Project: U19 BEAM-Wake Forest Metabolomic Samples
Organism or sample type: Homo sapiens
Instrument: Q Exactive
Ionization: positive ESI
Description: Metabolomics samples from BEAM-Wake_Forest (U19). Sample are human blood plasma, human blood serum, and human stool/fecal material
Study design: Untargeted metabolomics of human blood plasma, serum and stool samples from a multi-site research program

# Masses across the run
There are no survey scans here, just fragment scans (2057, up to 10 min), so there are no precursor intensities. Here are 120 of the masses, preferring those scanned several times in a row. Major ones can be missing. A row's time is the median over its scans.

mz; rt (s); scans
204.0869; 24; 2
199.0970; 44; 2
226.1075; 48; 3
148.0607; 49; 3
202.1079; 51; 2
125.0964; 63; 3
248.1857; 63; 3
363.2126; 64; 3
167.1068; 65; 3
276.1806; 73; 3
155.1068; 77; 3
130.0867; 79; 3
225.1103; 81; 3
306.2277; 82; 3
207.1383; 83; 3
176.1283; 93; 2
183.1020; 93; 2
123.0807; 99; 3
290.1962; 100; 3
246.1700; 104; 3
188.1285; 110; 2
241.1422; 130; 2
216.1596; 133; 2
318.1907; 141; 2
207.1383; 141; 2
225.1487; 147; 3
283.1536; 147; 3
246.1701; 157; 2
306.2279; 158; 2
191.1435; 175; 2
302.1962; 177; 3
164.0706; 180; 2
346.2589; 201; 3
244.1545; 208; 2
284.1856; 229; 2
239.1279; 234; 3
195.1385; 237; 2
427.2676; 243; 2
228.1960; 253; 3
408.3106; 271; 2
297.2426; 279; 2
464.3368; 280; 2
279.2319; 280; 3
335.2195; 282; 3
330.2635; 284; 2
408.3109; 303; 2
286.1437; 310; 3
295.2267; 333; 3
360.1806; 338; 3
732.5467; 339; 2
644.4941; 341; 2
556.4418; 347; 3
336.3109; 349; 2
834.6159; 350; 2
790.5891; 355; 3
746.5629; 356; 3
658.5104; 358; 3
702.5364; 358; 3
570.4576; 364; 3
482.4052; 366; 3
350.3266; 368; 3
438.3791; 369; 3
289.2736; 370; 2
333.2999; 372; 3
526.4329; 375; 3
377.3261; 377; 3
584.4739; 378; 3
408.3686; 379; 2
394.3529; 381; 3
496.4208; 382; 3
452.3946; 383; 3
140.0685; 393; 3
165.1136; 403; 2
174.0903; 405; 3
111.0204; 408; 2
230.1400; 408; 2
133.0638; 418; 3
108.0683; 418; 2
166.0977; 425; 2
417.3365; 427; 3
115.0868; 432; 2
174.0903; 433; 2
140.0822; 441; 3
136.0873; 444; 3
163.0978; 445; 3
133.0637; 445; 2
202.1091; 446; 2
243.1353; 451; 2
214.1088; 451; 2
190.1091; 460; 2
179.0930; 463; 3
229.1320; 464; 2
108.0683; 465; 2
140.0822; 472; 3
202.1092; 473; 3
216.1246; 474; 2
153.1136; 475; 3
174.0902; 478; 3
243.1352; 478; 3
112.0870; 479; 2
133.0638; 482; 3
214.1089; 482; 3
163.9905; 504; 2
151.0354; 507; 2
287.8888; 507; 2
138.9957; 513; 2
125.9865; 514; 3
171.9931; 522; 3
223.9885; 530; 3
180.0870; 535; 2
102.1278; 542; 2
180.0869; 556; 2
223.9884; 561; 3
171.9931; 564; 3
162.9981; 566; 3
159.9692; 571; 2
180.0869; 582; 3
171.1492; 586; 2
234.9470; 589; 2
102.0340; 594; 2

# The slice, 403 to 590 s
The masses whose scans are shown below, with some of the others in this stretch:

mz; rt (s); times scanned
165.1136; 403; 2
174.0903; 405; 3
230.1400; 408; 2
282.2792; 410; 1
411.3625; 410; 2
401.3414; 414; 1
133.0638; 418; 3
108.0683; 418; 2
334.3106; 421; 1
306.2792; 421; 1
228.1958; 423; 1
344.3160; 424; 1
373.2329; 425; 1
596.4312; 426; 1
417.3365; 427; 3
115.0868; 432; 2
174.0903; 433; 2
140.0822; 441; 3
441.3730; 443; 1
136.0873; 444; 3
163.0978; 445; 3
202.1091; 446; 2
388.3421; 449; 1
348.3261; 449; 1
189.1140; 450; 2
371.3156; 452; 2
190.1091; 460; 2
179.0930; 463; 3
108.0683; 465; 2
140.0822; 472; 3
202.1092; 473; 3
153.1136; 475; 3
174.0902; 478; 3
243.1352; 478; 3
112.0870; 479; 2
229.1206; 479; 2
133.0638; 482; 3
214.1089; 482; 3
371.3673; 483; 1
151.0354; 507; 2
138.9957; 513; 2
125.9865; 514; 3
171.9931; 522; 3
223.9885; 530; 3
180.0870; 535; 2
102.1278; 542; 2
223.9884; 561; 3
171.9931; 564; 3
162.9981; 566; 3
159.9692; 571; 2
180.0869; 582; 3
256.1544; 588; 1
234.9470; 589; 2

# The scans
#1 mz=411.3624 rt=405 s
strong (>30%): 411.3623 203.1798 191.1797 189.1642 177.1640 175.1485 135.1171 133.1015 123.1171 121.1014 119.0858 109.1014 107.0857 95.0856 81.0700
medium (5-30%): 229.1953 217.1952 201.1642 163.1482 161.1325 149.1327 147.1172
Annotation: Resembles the [M+H-H2O]+ spectrum of Beta-Boswellic acid (CC1CCC2(C)CCC3(C)C(=CCC4C5(C)CCC(O)C(C)(C(=O)O)C5CCC43C)C2C1C, m/z 439.3571); the precursor differs by -CO. 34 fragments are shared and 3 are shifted. Ion formula C29H47O+. Treat the relationship as a lead only.
Assigned peaks: 81.0700: C6H9+ | 95.0856: C7H11+ | 107.0857: C8H11+ | 109.1014: C8H13+ | 119.0858: C9H11+ | 121.1014: C9H13+ | 123.1171: C9H15+ | 133.1015: C10H13+ | 135.1171: C10H15+ | 147.1172: C11H15+ | 149.1327: C11H17+ | 161.1325: C12H17+ | 163.1482: C12H19+ | 175.1485: C13H19+ | 177.1640: C13H21+ | 189.1642: C14H21+ | 191.1797: C14H23+ | 201.1642: C15H21+ | 203.1798: C15H23+ | 217.1952: C16H25+ | 411.3623: C29H47O+ (precursor)

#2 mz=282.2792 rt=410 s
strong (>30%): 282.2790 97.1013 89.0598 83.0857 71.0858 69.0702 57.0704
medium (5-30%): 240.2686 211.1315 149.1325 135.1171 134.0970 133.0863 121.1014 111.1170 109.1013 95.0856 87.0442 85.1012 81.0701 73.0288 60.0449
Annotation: Ion formula C18H36NO+; adduct and structure open.
Assigned peaks: 57.0704: C4H9+ | 60.0449: C2H6NO+ | 69.0702: C5H9+ | 71.0858: C5H11+ | 81.0701: C6H9+ | 83.0857: C6H11+ | 85.1012: C6H13+ | 95.0856: C7H11+ | 97.1013: C7H13+ | 109.1013: C8H13+ | 111.1170: C8H15+ | 121.1014: C9H13+ | 135.1171: C10H15+ | 149.1325: C11H17+ | 240.2686: C16H34N+ | 282.2790: C18H36NO+ (precursor)

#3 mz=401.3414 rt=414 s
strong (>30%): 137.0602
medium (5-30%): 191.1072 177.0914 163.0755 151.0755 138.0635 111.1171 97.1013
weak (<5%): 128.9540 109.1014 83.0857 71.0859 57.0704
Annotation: Ion formula C27H45O2+; adduct and structure open. Likely class: Prenol lipids.
Assigned peaks: 57.0704: C4H9+ | 97.1013: C7H13+ | 111.1171: C8H15+ | 137.0602: C8H9O2+ | 151.0755: C9H11O2+ | 163.0755: C10H11O2+ | 177.0914: C11H13O2+ | 191.1072: C12H15O2+

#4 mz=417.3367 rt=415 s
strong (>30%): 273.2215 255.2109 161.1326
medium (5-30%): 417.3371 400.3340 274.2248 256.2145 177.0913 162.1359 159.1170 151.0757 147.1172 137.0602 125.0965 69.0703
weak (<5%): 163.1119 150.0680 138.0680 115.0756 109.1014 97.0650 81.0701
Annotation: Tentative: Tigogenin (C27H44O3, [M+H]+), CC1CCC2(OC1)OC1CC3C4CCC5CC(O)CCC5(C)C4CCC3(C)C1C2C, or a close isomer. Class: Lipids and lipid-like molecules / Prenol lipids.
Assigned peaks: 69.0703: C5H9+ | 81.0701: C6H9+ | 97.0650: C6H9O+ | 109.1014: C8H13+ | 115.0756: C6H11O2+ | 125.0965: C8H13O+ | 147.1172: C11H15+ | 159.1170: C12H15+ | 161.1326: C12H17+ | 255.2109: C19H27+ | 273.2215: C19H29O+ | 417.3371: C27H45O3+ (precursor)

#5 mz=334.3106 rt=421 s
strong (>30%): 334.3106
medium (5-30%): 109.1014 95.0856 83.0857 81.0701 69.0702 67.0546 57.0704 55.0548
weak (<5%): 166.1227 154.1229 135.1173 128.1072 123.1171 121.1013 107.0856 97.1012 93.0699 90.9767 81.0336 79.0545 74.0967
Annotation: Ion formula C22H40NO+; adduct and structure open. Likely class: Fatty Acyls.
Assigned peaks: 55.0548: C4H7+ | 57.0704: C4H9+ | 67.0546: C5H7+ | 69.0702: C5H9+ | 74.0967: C4H12N+ | 79.0545: C6H7+ | 81.0336: C5H5O+ | 81.0701: C6H9+ | 83.0857: C6H11+ | 93.0699: C7H9+ | 95.0856: C7H11+ | 97.1012: C7H13+ | 107.0856: C8H11+ | 109.1014: C8H13+ | 121.1013: C9H13+ | 123.1171: C9H15+ | 128.1072: C7H14NO+ | 135.1173: C10H15+ | 154.1229: C9H16NO+ | 166.1227: C10H16NO+ | 334.3106: C22H40NO+ (precursor)

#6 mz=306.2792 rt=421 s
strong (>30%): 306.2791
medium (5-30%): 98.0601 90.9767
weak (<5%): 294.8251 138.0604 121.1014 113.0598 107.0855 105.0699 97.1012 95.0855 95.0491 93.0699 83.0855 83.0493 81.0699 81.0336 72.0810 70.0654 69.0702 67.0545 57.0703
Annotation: Ion formula C20H36NO+; adduct and structure open.
Assigned peaks: 57.0703: C4H9+ | 67.0545: C5H7+ | 69.0702: C5H9+ | 70.0654: C4H8N+ | 72.0810: C4H10N+ | 81.0336: C5H5O+ | 81.0699: C6H9+ | 83.0493: C5H7O+ | 83.0855: C6H11+ | 93.0699: C7H9+ | 95.0491: C6H7O+ | 95.0855: C7H11+ | 97.1012: C7H13+ | 98.0601: C5H8NO+ | 105.0699: C8H9+ | 107.0855: C8H11+ | 121.1014: C9H13+ | 306.2791: C20H36NO+ (precursor)

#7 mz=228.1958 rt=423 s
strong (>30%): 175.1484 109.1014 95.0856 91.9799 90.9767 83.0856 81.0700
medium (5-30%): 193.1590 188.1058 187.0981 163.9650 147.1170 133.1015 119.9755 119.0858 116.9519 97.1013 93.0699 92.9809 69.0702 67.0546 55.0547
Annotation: Ion formula C13H26NO2+; adduct and structure open.
Assigned peaks: 55.0547: C4H7+ | 67.0546: C5H7+ | 69.0702: C5H9+ | 81.0700: C6H9+ | 83.0856: C6H11+ | 93.0699: C7H9+ | 95.0856: C7H11+ | 97.1013: C7H13+ | 109.1014: C8H13+ | 119.0858: C9H11+ | 133.1015: C10H13+ | 147.1170: C11H15+ | 175.1484: C13H19+ | 193.1590: C13H21O+

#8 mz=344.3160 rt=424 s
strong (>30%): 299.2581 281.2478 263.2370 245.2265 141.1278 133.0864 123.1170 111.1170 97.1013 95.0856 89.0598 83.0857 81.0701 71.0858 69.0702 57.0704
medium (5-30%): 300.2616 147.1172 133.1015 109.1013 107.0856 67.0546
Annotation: C20H42NO3+; most likely C20H38O3 as [M+NH4]+. No structure assigned.
Assigned peaks: 57.0704: C4H9+ | 67.0546: C5H7+ | 69.0702: C5H9+ | 71.0858: C5H11+ | 81.0701: C6H9+ | 83.0857: C6H11+ | 95.0856: C7H11+ | 97.1013: C7H13+ | 107.0856: C8H11+ | 109.1013: C8H13+ | 111.1170: C8H15+ | 123.1170: C9H15+ | 133.1015: C10H13+ | 141.1278: C9H17O+ | 147.1172: C11H15+ | 245.2265: C18H29+ | 263.2370: C18H31O+ | 281.2478: C18H33O2+ | 299.2581: C18H35O3+

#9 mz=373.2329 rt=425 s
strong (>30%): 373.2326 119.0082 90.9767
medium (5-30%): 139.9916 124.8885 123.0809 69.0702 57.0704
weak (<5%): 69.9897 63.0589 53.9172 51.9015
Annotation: Small ions: 123.0809 C8H11O+, 69.0702 C5H9+, 57.0704 C4H9+.

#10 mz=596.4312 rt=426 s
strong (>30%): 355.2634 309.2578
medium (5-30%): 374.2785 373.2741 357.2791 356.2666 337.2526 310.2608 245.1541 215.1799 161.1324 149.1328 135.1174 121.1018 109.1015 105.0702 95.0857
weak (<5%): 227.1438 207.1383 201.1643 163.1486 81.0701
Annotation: C37H58NO5+; most likely C37H54O5 as [M+NH4]+. No structure assigned.
Structure candidates for C37H54O5 [M+NH4]+, most likely first: 0.18 CC(C)Cc1ccc(C(C)C(=O)OC2CCC3(C)C(CCC4C3CC(=O)C3(C)C(C(C)CCC(=O)O)CCC43)C2)cc1 (in silico) | 0.82 other
Assigned peaks: 81.0701: C6H9+ | 95.0857: C7H11+ | 105.0702: C8H9+ | 109.1015: C8H13+ | 121.1018: C9H13+ | 135.1174: C10H15+ | 149.1328: C11H17+ | 161.1324: C12H17+ | 163.1486: C12H19+ | 201.1643: C15H21+ | 207.1383: C13H19O2+ | 215.1799: C16H23+ | 227.1438: C16H19O+ | 245.1541: C16H21O2+ | 309.2578: C23H33+ | 337.2526: C24H33O+ | 355.2634: C24H35O2+ | 357.2791: C24H37O2+ | 373.2741: C24H37O3+

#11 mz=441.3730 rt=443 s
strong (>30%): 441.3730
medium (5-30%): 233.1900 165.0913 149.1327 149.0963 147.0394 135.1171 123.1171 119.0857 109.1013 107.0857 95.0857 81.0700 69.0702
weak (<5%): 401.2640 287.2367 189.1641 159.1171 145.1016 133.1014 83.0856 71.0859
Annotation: Ion formula C30H49O2+; adduct and structure open. Likely class: Prenol lipids.
Assigned peaks: 69.0702: C5H9+ | 71.0859: C5H11+ | 81.0700: C6H9+ | 83.0856: C6H11+ | 95.0857: C7H11+ | 107.0857: C8H11+ | 109.1013: C8H13+ | 119.0857: C9H11+ | 123.1171: C9H15+ | 133.1014: C10H13+ | 135.1171: C10H15+ | 145.1016: C11H13+ | 149.0963: C10H13O+ | 149.1327: C11H17+ | 159.1171: C12H15+ | 165.0913: C10H13O2+ | 189.1641: C14H21+ | 233.1900: C16H25O+ | 287.2367: C20H31O+ | 441.3730: C30H49O2+ (precursor)

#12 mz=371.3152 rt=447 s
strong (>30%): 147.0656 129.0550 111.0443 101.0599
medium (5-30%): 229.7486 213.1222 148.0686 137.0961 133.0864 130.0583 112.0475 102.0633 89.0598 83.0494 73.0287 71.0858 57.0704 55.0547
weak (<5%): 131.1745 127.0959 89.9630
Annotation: [M+H]+, C22H42O4, CCCCC(CC)COC(=O)CCCCC(=O)OCC(CC)CCCC, Di(2-ethylhexyl) adipate [level 2]. Class: Fatty Acyls.
Assigned peaks: 55.0547: C4H7+ | 57.0704: C4H9+ (piece *CCCC) | 71.0858: C5H11+ | 83.0494: C5H7O+ | 101.0599: C5H9O2+ | 111.0443: C6H7O2+ | 129.0550: C6H9O3+ | 147.0656: C6H11O4+

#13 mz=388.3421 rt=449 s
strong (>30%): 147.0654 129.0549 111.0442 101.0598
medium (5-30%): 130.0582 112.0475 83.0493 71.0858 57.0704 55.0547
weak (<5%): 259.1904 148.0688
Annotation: Elutes with scan 12, and together they fit one molecule, C22H42O4, as [M+H]+ there and [M+NH4]+ here. So this ion is probably C22H46NO4+.
Assigned peaks: 55.0547: C4H7+ | 57.0704: C4H9+ | 71.0858: C5H11+ | 83.0493: C5H7O+ | 101.0598: C5H9O2+ | 111.0442: C6H7O2+ | 129.0549: C6H9O3+ | 147.0654: C6H11O4+ | 259.1904: C14H27O4+

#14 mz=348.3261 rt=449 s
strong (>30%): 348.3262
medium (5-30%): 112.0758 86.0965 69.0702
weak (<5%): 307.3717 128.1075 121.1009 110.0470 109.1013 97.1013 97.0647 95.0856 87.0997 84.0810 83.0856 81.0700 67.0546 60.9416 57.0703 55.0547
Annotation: Ion formula C23H42NO+; adduct and structure open.
Assigned peaks: 55.0547: C4H7+ | 57.0703: C4H9+ | 67.0546: C5H7+ | 69.0702: C5H9+ | 81.0700: C6H9+ | 83.0856: C6H11+ | 84.0810: C5H10N+ | 86.0965: C5H12N+ | 95.0856: C7H11+ | 97.0647: C6H9O+ | 97.1013: C7H13+ | 109.1013: C8H13+ | 112.0758: C6H10NO+ | 121.1009: C9H13+ | 128.1075: C7H14NO+ | 348.3262: C23H42NO+ (precursor)

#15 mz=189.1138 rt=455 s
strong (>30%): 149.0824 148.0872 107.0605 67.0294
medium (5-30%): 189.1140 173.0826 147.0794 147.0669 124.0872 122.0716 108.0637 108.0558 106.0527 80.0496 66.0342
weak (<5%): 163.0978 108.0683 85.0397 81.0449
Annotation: Best ion formula, uncertain: C10H13N4+.
Assigned peaks: 66.0342: C4H4N+ | 67.0294: C3H3N2+ | 80.0496: C5H6N+ | 107.0605: C6H7N2+ | 108.0558: C5H6N3+ | 122.0716: C6H8N3+ | 124.0872: C6H10N3+ | 147.0669: C7H7N4+ | 148.0872: C8H10N3+ | 149.0824: C7H9N4+ | 173.0826: C9H9N4+ | 189.1140: C10H13N4+ (precursor)

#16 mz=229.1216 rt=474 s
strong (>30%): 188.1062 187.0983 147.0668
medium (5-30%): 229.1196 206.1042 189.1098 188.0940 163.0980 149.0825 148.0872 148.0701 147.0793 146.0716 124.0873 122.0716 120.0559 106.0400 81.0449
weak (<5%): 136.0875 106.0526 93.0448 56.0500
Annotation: Small ions: 149.0825 C7H9N4+, 148.0872 C8H10N3+, 147.0668 C7H7N4+, 146.0716 C8H8N3+, 124.0873 C6H10N3+, 122.0716 C6H8N3+, 120.0559 C6H6N3+, 106.0400 C5H4N3+, 81.0449 C4H5N2+.

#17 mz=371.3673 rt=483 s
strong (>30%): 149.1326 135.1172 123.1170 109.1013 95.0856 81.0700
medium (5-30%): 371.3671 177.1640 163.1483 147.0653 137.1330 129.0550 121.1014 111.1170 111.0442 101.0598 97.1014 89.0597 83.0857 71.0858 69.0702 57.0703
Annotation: Ion formula C27H47+; adduct and structure open. Likely class: Steroids and steroid derivatives.
Assigned peaks: 57.0703: C4H9+ | 69.0702: C5H9+ | 71.0858: C5H11+ | 81.0700: C6H9+ | 83.0857: C6H11+ | 95.0856: C7H11+ | 97.1014: C7H13+ | 109.1013: C8H13+ | 111.1170: C8H15+ | 121.1014: C9H13+ | 123.1170: C9H15+ | 135.1172: C10H15+ | 137.1330: C10H17+ | 149.1326: C11H17+ | 163.1483: C12H19+ | 177.1640: C13H21+ | 371.3671: C27H47+ (precursor)

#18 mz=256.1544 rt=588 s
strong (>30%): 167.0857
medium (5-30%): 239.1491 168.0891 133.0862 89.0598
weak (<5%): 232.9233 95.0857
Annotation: Best ion formula, uncertain: C13H22NO4+. The call may need more than this one scan.
Assigned peaks: 89.0598: C4H9O2+ | 133.0862: C6H13O3+ | 167.0857: C13H11+

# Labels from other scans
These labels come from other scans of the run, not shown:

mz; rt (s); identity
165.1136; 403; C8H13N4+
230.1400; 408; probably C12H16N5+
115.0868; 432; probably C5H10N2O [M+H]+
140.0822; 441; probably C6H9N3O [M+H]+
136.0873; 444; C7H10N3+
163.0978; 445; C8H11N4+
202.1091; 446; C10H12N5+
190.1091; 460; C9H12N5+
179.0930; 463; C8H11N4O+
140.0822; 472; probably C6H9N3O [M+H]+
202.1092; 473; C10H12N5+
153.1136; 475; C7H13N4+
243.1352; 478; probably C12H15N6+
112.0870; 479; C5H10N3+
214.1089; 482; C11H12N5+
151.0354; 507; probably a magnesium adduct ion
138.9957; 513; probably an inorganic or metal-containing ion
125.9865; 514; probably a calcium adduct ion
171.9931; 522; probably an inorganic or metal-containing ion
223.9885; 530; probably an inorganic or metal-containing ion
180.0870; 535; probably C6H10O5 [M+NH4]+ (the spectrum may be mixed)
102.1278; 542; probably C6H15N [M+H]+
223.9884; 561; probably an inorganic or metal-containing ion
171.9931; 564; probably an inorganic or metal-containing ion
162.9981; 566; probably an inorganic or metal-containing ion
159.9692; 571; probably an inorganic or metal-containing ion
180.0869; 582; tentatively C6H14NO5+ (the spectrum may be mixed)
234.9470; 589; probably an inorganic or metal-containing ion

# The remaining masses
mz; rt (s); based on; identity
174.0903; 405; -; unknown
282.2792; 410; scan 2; C18H36NO+
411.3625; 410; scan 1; C29H47O+
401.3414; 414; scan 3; C27H45O2+
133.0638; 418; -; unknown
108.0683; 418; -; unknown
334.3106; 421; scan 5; C22H40NO+
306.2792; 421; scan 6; C20H36NO+
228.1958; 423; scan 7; C13H26NO2+
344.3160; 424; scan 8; probably C20H38O3 [M+NH4]+
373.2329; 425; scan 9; unknown
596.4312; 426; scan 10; probably C37H54O5 [M+NH4]+
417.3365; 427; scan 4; tentatively Tigogenin or an isomer, C27H44O3 [M+H]+
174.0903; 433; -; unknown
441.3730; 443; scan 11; C30H49O2+
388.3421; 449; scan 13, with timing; probably [M+NH4]+ of the molecule that gives 371.3156 (putatively Di(2-ethylhexyl) adipate), usually a lab contaminant
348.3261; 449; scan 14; C23H42NO+
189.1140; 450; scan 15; tentatively C10H13N4+
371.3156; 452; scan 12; putatively Di(2-ethylhexyl) adipate, C22H42O4 [M+H]+, usually a lab contaminant
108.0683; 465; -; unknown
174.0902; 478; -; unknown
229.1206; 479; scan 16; unknown
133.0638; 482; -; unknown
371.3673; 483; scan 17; C27H47+
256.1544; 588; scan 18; tentatively C13H22NO4+

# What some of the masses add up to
- At 452 s, 2 masses probably come from one molecule, putatively Di(2-ethylhexyl) adipate (C22H42O4), usually a lab contaminant: 371.3156 [M+H]+ and 388.3421 [M+NH4]+.